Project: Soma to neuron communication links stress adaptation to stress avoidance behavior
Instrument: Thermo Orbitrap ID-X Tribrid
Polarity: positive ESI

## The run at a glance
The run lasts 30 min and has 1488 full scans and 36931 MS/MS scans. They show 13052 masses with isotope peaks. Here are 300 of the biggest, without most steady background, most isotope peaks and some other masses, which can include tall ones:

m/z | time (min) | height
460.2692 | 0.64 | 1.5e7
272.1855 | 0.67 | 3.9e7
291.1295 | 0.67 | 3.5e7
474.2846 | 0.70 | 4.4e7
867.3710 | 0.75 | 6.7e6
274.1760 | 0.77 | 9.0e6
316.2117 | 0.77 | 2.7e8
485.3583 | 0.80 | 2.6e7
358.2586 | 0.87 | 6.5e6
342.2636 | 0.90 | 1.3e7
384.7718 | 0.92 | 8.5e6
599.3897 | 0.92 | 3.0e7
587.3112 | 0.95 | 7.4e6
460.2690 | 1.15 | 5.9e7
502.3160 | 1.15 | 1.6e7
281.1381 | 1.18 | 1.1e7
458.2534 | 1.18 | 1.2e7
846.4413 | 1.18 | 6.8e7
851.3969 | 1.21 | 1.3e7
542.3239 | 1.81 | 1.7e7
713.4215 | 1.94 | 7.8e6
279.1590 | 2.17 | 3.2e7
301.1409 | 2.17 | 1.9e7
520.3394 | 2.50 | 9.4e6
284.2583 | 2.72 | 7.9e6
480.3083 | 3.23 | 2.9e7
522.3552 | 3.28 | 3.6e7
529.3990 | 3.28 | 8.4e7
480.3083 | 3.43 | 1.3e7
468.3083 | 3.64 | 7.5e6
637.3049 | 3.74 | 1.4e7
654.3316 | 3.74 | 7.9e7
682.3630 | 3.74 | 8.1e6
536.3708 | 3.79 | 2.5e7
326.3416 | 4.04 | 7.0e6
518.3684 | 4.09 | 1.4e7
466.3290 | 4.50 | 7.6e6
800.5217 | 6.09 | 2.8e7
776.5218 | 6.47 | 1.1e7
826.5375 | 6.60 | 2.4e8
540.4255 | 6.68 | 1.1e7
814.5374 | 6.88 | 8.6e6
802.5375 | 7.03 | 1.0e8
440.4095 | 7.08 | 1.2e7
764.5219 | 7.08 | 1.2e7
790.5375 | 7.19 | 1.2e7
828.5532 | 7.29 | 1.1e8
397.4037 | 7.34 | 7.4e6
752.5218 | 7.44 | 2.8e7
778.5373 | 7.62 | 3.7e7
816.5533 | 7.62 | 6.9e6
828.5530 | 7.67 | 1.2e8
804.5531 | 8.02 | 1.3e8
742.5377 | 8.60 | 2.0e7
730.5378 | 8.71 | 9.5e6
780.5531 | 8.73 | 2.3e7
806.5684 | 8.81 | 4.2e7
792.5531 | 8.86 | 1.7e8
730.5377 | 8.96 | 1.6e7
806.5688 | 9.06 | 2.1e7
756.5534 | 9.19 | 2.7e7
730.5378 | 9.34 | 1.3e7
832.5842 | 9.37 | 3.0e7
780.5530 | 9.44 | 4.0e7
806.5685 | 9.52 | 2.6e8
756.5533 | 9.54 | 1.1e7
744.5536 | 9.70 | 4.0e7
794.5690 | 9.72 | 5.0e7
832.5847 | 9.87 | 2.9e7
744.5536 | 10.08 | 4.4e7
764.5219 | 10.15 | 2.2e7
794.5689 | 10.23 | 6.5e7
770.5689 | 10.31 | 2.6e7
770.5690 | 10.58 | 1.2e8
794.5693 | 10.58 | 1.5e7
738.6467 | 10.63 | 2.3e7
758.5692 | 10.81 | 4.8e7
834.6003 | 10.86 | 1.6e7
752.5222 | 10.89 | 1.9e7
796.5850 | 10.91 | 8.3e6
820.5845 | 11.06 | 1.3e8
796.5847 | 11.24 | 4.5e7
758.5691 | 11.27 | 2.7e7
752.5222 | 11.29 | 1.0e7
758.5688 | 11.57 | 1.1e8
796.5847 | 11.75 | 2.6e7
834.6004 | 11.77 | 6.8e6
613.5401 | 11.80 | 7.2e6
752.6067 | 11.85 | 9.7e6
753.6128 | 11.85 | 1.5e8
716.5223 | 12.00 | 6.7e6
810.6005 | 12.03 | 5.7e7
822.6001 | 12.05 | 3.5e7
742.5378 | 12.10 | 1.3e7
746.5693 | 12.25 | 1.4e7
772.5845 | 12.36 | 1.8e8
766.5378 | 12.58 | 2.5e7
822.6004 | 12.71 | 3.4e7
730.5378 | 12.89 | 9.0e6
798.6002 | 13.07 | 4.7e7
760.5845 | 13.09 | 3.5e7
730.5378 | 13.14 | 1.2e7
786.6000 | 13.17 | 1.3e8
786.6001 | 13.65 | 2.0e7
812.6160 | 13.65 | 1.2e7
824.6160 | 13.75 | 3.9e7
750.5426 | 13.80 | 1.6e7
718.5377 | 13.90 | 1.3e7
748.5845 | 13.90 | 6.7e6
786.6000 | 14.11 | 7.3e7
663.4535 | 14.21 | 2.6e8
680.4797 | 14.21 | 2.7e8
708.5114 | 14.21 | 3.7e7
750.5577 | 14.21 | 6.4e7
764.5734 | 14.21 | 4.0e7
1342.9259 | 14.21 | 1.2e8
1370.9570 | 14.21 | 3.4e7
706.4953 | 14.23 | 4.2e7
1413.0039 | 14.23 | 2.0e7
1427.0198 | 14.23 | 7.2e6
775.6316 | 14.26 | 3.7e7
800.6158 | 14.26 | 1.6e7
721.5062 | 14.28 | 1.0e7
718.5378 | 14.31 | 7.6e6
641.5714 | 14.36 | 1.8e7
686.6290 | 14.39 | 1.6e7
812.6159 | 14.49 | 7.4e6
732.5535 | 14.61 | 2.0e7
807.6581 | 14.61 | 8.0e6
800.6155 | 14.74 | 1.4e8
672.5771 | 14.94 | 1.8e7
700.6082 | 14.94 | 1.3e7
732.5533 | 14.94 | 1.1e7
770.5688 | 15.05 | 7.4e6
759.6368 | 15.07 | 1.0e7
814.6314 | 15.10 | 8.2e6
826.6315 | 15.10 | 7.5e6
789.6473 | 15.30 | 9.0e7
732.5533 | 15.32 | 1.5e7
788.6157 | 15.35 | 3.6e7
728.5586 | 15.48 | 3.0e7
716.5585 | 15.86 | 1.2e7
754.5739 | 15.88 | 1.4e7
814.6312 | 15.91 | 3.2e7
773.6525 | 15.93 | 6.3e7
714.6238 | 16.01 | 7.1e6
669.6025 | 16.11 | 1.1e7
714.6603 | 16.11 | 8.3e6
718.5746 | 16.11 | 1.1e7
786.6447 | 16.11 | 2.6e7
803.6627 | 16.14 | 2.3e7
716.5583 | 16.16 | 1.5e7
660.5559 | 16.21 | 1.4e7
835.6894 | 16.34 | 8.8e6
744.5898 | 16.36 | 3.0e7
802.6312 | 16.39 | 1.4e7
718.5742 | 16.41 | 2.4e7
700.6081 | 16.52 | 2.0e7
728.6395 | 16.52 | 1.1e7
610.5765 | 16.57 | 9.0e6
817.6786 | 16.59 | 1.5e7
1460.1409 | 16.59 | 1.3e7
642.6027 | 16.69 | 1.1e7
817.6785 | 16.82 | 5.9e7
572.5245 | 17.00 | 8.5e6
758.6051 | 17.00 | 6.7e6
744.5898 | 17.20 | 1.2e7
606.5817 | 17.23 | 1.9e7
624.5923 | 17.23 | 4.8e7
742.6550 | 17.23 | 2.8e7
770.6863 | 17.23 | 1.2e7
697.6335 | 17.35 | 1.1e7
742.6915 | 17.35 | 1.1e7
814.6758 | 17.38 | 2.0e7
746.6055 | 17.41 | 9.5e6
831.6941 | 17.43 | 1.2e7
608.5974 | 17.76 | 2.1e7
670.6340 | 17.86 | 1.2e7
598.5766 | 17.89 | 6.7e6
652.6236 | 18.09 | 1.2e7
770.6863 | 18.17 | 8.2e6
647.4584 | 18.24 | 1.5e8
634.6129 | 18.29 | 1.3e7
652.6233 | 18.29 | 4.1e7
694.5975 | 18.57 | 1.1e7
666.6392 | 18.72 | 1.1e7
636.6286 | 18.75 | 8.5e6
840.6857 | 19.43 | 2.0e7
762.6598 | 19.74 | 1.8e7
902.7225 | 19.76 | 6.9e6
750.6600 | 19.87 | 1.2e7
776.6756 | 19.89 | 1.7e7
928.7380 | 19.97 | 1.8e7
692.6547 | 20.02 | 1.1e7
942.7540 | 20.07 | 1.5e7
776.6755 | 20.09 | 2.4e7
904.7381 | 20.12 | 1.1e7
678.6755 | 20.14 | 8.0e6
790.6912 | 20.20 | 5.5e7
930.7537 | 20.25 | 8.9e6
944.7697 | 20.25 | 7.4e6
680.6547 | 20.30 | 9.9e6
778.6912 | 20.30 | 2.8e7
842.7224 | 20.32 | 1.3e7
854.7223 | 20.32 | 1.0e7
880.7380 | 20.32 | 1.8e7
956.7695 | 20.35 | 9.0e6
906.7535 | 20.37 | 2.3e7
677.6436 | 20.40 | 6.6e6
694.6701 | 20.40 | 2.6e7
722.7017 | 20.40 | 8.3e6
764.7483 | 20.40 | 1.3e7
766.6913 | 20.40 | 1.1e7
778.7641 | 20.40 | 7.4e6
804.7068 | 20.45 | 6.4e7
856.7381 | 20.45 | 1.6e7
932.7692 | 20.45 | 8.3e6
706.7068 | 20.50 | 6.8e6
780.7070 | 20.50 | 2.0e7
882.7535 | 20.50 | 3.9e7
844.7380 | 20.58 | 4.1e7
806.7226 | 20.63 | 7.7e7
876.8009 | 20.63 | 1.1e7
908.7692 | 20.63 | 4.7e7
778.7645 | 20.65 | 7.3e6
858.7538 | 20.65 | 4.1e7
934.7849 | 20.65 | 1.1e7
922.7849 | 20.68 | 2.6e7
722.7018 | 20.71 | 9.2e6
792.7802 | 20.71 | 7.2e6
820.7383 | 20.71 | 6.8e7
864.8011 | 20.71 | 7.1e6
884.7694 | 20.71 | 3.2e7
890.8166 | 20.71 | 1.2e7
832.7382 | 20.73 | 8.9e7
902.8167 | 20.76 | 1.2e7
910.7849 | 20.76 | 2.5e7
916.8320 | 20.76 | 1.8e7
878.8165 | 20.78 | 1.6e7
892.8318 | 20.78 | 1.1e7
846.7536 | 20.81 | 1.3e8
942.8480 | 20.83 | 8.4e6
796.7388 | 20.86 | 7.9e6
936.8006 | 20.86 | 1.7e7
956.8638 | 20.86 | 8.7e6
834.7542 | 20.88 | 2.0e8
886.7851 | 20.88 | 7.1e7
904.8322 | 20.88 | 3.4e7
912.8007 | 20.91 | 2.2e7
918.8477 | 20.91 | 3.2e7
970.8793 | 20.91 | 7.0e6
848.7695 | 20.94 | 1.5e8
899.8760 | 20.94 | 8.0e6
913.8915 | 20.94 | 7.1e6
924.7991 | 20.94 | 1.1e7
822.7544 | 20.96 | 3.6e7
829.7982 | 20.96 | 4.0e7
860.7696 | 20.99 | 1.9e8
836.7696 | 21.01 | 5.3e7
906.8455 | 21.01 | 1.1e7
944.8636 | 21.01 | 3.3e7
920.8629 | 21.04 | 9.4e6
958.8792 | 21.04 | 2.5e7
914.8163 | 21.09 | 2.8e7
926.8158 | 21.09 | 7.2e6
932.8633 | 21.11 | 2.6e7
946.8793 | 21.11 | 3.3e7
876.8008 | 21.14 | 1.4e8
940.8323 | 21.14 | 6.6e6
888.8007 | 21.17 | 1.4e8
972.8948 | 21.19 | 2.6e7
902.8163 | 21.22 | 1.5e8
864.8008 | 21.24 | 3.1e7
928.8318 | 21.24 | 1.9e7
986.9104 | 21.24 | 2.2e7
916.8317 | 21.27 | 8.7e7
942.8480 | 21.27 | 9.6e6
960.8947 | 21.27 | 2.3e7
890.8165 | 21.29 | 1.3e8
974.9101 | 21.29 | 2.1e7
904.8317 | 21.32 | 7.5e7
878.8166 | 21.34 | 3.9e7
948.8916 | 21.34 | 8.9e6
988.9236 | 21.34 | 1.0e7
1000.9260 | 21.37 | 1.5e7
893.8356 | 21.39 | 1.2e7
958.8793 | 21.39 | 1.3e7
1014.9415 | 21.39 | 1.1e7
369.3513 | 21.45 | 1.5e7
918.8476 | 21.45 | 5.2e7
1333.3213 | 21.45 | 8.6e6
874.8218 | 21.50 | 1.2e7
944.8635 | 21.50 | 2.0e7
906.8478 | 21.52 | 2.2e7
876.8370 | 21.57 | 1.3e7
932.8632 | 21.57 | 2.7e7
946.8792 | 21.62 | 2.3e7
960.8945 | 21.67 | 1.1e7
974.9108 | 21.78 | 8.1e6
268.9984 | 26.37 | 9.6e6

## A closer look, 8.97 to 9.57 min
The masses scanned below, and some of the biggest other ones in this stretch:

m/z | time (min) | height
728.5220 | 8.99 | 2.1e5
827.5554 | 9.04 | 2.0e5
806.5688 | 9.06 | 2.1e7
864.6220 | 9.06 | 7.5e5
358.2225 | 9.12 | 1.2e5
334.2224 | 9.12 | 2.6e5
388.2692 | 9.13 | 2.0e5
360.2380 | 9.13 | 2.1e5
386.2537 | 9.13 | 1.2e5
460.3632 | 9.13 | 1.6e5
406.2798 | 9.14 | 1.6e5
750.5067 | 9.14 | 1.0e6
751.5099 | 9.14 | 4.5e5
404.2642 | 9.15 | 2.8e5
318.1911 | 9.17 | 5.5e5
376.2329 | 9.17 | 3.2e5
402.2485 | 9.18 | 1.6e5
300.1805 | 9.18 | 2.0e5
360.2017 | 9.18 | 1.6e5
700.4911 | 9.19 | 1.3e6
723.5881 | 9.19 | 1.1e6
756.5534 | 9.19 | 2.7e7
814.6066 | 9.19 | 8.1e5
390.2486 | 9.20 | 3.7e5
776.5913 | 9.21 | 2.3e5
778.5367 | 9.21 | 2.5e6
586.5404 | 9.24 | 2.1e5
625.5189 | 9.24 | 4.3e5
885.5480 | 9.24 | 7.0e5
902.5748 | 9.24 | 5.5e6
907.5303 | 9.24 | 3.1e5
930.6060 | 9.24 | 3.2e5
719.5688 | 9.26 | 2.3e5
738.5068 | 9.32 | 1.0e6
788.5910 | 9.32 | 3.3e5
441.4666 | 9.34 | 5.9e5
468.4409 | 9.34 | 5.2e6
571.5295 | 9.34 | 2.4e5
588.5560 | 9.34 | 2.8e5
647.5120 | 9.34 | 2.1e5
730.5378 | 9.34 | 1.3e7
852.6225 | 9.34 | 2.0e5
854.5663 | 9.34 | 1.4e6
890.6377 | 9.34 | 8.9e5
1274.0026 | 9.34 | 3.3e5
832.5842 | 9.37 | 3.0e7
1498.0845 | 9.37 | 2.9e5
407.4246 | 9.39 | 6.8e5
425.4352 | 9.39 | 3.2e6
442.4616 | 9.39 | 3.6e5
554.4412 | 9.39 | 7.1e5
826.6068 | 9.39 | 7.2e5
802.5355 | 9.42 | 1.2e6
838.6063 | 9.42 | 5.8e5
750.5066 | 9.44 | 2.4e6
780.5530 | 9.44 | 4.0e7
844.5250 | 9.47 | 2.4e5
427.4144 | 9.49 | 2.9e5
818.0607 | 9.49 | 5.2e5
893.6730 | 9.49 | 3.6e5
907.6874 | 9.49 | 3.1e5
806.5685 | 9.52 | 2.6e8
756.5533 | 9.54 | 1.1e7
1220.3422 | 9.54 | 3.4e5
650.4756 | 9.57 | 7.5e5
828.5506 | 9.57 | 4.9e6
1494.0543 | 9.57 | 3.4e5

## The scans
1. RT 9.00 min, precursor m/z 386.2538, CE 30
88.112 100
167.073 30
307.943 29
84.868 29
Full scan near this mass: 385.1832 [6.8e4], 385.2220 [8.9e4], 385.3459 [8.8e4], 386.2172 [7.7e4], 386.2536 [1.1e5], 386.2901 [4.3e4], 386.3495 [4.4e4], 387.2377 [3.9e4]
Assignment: Ion formula C20H36NO6+; adduct and structure open. This scan alone may not settle the call. The spectrum may be mixed.
Peaks:
  m/z 167.073 C12H9N+•
  m/z 88.112 C5H14N+

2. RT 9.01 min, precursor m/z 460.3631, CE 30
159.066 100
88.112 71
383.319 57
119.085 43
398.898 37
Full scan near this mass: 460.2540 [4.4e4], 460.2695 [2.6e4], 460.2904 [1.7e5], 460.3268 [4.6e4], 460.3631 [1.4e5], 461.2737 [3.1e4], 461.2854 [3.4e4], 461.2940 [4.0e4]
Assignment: Tentative composition C25H50NO6+. The spectrum may be mixed.
Peaks:
  m/z 159.066 C7H11O4+
  m/z 119.085 C9H11+

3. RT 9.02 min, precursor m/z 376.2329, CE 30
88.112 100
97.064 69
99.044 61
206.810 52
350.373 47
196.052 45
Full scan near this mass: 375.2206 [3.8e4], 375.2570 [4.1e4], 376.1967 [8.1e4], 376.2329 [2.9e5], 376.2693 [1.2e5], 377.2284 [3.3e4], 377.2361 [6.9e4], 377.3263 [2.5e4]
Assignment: Tentative composition C18H34NO7+. This scan alone may not settle the call.
Peaks:
  m/z 99.044 C5H7O2+
  m/z 97.064 C6H9O+
  m/z 88.112 C5H14N+

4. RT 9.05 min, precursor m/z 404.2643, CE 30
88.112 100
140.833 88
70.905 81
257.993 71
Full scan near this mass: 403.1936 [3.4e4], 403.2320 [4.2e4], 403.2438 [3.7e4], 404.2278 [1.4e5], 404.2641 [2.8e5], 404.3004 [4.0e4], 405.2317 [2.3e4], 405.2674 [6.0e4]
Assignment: Tentative composition C20H38NO7+. This scan alone may not settle the call. Some main peaks are unassigned, so the spectrum may be mixed.

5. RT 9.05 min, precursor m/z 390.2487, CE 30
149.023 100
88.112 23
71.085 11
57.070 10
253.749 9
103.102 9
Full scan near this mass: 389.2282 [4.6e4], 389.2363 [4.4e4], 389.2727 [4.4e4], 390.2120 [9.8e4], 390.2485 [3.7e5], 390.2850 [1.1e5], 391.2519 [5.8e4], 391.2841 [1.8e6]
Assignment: Small ions: 88.112 C5H14N+, 71.085 C5H11+, 57.070 C4H9+.

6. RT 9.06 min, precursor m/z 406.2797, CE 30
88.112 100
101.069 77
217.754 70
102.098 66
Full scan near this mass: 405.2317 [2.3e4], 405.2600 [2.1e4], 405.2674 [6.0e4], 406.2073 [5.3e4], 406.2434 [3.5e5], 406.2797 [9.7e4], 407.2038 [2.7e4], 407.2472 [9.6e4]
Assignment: Tentative composition C20H40NO7+. Another ion of the same compound would help confirm this. The spectrum may be mixed.

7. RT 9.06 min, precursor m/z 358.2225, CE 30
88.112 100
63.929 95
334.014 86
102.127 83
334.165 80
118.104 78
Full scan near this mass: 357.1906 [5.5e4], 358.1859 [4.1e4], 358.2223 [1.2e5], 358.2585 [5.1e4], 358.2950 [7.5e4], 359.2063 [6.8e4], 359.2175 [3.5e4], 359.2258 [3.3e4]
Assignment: Tentative composition C18H32NO6+. Another ion of the same compound would help confirm this. Some main peaks are unassigned, so the spectrum may be mixed. The spectrum may be mixed.

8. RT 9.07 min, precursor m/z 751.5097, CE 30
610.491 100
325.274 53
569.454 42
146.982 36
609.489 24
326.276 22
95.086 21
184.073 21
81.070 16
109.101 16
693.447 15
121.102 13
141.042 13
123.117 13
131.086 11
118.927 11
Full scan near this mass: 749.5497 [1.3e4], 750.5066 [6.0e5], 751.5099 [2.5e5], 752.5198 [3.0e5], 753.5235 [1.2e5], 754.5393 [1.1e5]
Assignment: Ion formula C42H73NO8P+; adduct and structure open. The selected precursor is its M+1 isotope peak.

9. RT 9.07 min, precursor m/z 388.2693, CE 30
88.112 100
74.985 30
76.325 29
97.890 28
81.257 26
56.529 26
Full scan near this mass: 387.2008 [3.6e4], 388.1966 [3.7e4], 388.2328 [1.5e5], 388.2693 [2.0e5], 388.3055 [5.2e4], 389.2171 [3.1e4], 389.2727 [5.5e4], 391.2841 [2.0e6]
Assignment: Tentative composition C20H38NO6+. This scan alone may not settle the call. Some main peaks are unassigned, so the spectrum may be mixed. The spectrum may be mixed.

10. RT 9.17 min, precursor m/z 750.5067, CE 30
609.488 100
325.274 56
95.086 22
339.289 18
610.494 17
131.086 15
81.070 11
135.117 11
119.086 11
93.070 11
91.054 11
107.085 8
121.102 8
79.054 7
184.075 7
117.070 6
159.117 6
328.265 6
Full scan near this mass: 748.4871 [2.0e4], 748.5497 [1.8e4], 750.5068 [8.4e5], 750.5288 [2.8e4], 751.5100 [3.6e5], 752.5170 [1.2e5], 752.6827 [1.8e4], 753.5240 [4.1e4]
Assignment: Ion formula C42H73NO8P+; adduct and structure open.
Peaks:
  m/z 609.488 C40H65O4+
  m/z 339.289 C21H39O3+
  m/z 325.274 C20H37O3+
  m/z 159.117 C12H15+
  m/z 135.117 C10H15+
  m/z 131.086 C10H11+
  m/z 121.102 C9H13+
  m/z 119.086 C9H11+
  m/z 117.070 C9H9+
  m/z 107.085 C8H11+
  m/z 95.086 C7H11+
  m/z 93.070 C7H9+
  m/z 91.054 C7H7+
  m/z 81.070 C6H9+
  m/z 79.054 C6H7+

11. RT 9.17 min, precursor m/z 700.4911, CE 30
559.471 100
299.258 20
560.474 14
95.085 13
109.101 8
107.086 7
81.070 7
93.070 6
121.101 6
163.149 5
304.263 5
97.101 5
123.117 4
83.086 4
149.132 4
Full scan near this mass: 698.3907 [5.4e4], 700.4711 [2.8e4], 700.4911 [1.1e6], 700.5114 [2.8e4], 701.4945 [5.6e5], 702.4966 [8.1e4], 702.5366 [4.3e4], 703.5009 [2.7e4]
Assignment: PE 33:3, C38H70NO8P, [M+H]+; phosphatidylethanolamine by its class-specific fragments.
Peaks:
  m/z 559.471 C36H63O4+
  m/z 304.263 C20H34NO+
  m/z 163.149 C12H19+
  m/z 149.132 C11H17+
  m/z 123.117 C9H15+
  m/z 121.101 C9H13+
  m/z 109.101 C8H13+
  m/z 107.086 C8H11+
  m/z 97.101 C7H13+
  m/z 95.085 C7H11+
  m/z 93.070 C7H9+
  m/z 83.086 C6H11+
  m/z 81.070 C6H9+

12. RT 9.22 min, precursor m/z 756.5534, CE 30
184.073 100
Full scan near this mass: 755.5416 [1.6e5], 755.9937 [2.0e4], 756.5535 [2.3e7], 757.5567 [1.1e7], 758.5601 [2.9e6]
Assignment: C42H79NO8P+; most likely C42H78NO8P as [M+H]+. No structure assigned.
Peaks:
  m/z 184.073 C5H15NO4P+

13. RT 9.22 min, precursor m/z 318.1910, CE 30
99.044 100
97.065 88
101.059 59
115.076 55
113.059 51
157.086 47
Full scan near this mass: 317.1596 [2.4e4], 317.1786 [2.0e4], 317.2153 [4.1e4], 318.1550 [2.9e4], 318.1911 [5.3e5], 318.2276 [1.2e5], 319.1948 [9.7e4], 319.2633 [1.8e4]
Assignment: C15H28NO6+; most likely C15H24O6 as [M+NH4]+. No structure assigned.
Peaks:
  m/z 157.086 C8H13O3+
  m/z 115.076 C6H11O2+
  m/z 113.059 C6H9O2+
  m/z 101.059 C5H9O2+
  m/z 99.044 C5H7O2+
  m/z 97.065 C6H9O+

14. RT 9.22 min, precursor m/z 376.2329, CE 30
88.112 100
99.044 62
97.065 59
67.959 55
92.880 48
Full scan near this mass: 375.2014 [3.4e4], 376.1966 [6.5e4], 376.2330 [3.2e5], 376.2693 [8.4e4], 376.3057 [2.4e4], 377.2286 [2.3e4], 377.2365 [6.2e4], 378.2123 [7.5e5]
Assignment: Ion formula C18H34NO7+; adduct and structure open.
Peaks:
  m/z 99.044 C5H7O2+
  m/z 97.065 C6H9O+
  m/z 88.112 C5H14N+

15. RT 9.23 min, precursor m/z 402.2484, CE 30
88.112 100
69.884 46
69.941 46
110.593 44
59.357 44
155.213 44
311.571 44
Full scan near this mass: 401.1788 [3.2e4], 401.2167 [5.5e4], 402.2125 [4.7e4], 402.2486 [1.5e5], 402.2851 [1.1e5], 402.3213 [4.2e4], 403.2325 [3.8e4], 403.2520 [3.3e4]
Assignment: Tentative composition C20H36NO7+. Another ion of the same compound would help confirm this. Some main peaks are unassigned, so the spectrum may be mixed. The spectrum may be mixed.

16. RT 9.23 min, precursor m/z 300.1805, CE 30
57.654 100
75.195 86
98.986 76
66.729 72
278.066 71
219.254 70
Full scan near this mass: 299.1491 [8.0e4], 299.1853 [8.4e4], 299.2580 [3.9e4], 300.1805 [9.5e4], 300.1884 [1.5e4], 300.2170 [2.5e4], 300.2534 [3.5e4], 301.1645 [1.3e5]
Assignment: Ion formula C15H26NO5+; adduct and structure open. Another ion of the same compound would help confirm this. Some main peaks are unassigned, so the spectrum may be mixed. The spectrum may be mixed.

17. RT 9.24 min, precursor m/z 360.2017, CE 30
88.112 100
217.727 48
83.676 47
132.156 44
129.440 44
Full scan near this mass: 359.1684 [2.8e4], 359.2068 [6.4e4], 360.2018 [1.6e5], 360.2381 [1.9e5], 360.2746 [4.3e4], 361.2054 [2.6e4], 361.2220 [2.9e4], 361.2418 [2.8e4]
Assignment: Tentative composition C17H30NO7+. This scan alone may not settle the call. Some main peaks are unassigned, so the spectrum may be mixed. The spectrum may be mixed.

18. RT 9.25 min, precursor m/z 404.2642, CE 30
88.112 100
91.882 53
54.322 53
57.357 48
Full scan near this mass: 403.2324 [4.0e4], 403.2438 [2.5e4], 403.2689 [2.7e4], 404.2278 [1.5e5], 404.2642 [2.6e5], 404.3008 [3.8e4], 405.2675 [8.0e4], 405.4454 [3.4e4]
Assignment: Tentative composition C20H38NO7+. This scan alone may not settle the call. Some main peaks are unassigned, so the spectrum may be mixed.

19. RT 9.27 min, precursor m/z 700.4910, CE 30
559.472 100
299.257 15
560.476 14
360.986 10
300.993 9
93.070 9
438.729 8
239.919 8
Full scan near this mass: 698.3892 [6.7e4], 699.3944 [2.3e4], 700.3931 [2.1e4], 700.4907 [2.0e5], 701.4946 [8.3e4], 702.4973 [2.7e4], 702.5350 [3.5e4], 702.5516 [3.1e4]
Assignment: Level 3: PE 33:3 | C38H70NO8P | [M+H]+. Only the total of carbons and double bonds is known.
Peaks:
  m/z 559.472 C36H63O4+
  m/z 299.257 C18H35O3+
  m/z 93.070 C7H9+

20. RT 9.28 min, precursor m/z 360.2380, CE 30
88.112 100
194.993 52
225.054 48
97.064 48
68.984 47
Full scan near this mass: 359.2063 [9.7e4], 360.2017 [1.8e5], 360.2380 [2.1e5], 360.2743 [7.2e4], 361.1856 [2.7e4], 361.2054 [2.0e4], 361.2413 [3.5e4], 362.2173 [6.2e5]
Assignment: Tentative composition C18H34NO6+. The spectrum may be mixed.
Peaks:
  m/z 97.064 C6H9O+
  m/z 88.112 C5H14N+

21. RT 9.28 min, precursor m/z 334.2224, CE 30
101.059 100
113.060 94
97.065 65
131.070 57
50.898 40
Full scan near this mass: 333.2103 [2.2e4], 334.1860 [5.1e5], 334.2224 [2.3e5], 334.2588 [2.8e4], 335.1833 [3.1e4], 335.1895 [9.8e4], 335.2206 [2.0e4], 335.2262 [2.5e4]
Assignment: Ion formula C16H32NO6+; adduct and structure open.
Peaks:
  m/z 131.070 C6H11O3+
  m/z 113.060 C6H9O2+
  m/z 101.059 C5H9O2+
  m/z 97.065 C6H9O+

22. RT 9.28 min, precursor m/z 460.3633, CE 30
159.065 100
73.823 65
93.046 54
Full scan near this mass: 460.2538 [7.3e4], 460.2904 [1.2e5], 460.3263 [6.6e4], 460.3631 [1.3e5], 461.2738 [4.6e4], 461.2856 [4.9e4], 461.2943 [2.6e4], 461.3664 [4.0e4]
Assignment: Ion formula C25H50NO6+; adduct and structure open. This scan alone may not settle the call. Some main peaks are unassigned, so the spectrum may be mixed. The spectrum may be mixed.

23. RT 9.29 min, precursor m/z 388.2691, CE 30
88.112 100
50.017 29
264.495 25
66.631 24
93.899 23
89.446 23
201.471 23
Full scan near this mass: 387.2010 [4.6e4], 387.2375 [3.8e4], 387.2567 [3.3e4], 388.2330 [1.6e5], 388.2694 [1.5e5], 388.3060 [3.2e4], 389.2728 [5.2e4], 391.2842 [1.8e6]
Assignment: Ion formula C20H38NO6+; adduct and structure open. Another ion of the same compound would help confirm this. Some main peaks are unassigned, so the spectrum may be mixed. The spectrum may be mixed.

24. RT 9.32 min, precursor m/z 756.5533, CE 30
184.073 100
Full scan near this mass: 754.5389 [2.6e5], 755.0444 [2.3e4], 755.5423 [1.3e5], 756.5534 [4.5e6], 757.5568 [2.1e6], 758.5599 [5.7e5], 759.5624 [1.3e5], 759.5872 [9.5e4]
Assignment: C42H79NO8P+; most likely C42H78NO8P as [M+H]+. No structure assigned. Class: Glycerophospholipids.
Peaks:
  m/z 184.073 C5H15NO4P+

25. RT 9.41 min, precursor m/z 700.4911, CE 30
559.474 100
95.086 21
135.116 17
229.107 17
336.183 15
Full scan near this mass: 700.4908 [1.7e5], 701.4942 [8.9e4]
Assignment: Level 3: PE 33:3 | C38H70NO8P | [M+H]+.
Peaks:
  m/z 229.107 C11H17O5+
  m/z 135.116 C10H15+
  m/z 95.086 C7H11+

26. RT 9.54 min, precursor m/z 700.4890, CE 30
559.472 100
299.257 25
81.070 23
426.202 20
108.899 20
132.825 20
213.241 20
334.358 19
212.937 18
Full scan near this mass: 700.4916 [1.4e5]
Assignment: phosphatidylethanolamine; PE 33:3; C38H70NO8P; [M+H]+. Only the total of carbons and double bonds is known.
Peaks:
  m/z 559.472 C36H63O4+
  m/z 299.257 C18H35O3+
  m/z 81.070 C6H9+

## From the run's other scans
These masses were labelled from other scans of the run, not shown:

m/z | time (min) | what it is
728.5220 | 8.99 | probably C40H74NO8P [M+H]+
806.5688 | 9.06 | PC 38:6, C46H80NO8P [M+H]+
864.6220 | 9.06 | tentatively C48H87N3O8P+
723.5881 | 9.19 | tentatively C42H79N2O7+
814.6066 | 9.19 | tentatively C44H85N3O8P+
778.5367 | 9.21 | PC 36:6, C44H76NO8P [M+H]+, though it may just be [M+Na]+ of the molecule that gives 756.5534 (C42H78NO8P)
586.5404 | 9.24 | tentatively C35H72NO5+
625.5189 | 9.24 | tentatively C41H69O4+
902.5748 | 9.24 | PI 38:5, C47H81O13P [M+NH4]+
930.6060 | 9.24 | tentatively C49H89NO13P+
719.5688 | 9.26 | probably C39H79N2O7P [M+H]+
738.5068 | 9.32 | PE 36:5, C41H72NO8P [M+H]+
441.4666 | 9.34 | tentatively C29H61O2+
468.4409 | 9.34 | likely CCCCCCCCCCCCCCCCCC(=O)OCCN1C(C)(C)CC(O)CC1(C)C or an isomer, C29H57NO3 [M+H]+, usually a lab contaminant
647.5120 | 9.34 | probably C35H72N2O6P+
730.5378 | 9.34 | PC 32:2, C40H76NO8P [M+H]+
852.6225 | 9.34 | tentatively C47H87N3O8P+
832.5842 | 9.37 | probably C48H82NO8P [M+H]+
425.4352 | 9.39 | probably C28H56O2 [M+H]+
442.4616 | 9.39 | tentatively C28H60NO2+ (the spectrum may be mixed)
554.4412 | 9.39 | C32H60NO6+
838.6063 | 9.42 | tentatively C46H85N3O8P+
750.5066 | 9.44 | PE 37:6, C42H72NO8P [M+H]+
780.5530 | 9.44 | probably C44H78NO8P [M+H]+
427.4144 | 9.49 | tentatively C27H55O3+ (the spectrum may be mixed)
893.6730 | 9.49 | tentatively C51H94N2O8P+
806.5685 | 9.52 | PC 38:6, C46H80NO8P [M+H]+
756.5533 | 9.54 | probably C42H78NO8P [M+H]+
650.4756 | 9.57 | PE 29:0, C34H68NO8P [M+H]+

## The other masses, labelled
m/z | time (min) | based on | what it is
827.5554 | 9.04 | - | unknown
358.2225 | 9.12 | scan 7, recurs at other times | tentatively C18H32NO6+ (the spectrum may be mixed) (perhaps background, or a peak's tail)
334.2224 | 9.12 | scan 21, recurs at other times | C16H32NO6+ (perhaps background, or a peak's tail)
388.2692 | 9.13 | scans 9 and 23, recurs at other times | tentatively C20H38NO6+ (the spectrum may be mixed) (perhaps background, or a peak's tail)
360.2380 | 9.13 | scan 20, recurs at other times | tentatively C18H34NO6+ (the spectrum may be mixed) (perhaps background, or a peak's tail)
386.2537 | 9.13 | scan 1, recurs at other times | probably C20H36NO6+ (the spectrum may be mixed) (perhaps background, or a peak's tail)
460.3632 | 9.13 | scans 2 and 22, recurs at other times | tentatively C25H50NO6+ (the spectrum may be mixed) (perhaps background, or a peak's tail)
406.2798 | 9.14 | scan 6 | tentatively C20H40NO7+ (the spectrum may be mixed)
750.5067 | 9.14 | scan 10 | C42H73NO8P+
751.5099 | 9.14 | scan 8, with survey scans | probably an isotope peak of 750.5067
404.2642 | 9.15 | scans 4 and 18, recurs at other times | tentatively C20H38NO7+ (the spectrum may be mixed) (perhaps background, or a peak's tail)
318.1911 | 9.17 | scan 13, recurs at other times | probably C15H24O6 [M+NH4]+ (perhaps background, or a peak's tail)
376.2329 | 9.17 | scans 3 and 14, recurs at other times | tentatively C18H34NO7+ (perhaps background, or a peak's tail)
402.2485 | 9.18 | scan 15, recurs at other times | tentatively C20H36NO7+ (the spectrum may be mixed) (perhaps background, or a peak's tail)
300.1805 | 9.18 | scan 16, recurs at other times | probably C15H26NO5+ (the spectrum may be mixed) (perhaps background, or a peak's tail)
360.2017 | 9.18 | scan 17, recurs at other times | tentatively C17H30NO7+ (the spectrum may be mixed) (perhaps background, or a peak's tail)
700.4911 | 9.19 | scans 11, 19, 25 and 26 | PE 33:3, C38H70NO8P [M+H]+
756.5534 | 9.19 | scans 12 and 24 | probably C42H78NO8P [M+H]+
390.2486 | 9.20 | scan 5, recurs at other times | unknown (perhaps background, or a peak's tail)
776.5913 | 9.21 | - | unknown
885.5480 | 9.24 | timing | probably [M+H]+ of the molecule that gives 902.5748 (PI 38:5)
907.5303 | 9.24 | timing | probably [M+Na]+ of the molecule that gives 902.5748 (PI 38:5)
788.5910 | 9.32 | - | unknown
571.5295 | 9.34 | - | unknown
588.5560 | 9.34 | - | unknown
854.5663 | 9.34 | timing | probably [M+Na]+ of the molecule that gives 832.5842 (C48H82NO8P)
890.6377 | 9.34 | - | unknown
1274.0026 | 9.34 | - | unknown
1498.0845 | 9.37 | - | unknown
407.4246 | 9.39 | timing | probably [M+H-H2O]+ of the molecule that gives 425.4352 (C28H56O2)
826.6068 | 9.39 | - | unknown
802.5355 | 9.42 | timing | probably [M+Na]+ of the molecule that gives 780.5530 (C44H78NO8P)
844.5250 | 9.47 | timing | probably [M+K]+ of the molecule that gives 806.5685 (PC 38:6)
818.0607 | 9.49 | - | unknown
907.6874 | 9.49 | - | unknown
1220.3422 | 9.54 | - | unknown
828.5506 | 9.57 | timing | probably [M+Na]+ of the molecule that gives 806.5685 (PC 38:6)
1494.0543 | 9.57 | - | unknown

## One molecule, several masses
- At 9.24 min, 3 masses probably come from one molecule, PI 38:5 (C47H81O13P): 902.5748 [M+NH4]+, 885.5480 [M+H]+ and 907.5303 [M+Na]+.
- At 9.37 min, 2 masses probably come from one molecule, C48H82NO8P: 832.5842 [M+H]+ and 854.5663 [M+Na]+.
- At 9.39 min, 2 masses probably come from one molecule, C28H56O2: 425.4352 [M+H]+ and 407.4246 [M+H-H2O]+.
- At 9.44 min, 2 masses probably come from one molecule, C44H78NO8P: 780.5530 [M+H]+ and 802.5355 [M+Na]+.
- At 9.52 min, 3 masses probably come from one molecule, PC 38:6 (C46H80NO8P): 806.5685 [M+H]+, 828.5506 [M+Na]+ and 844.5250 [M+K]+.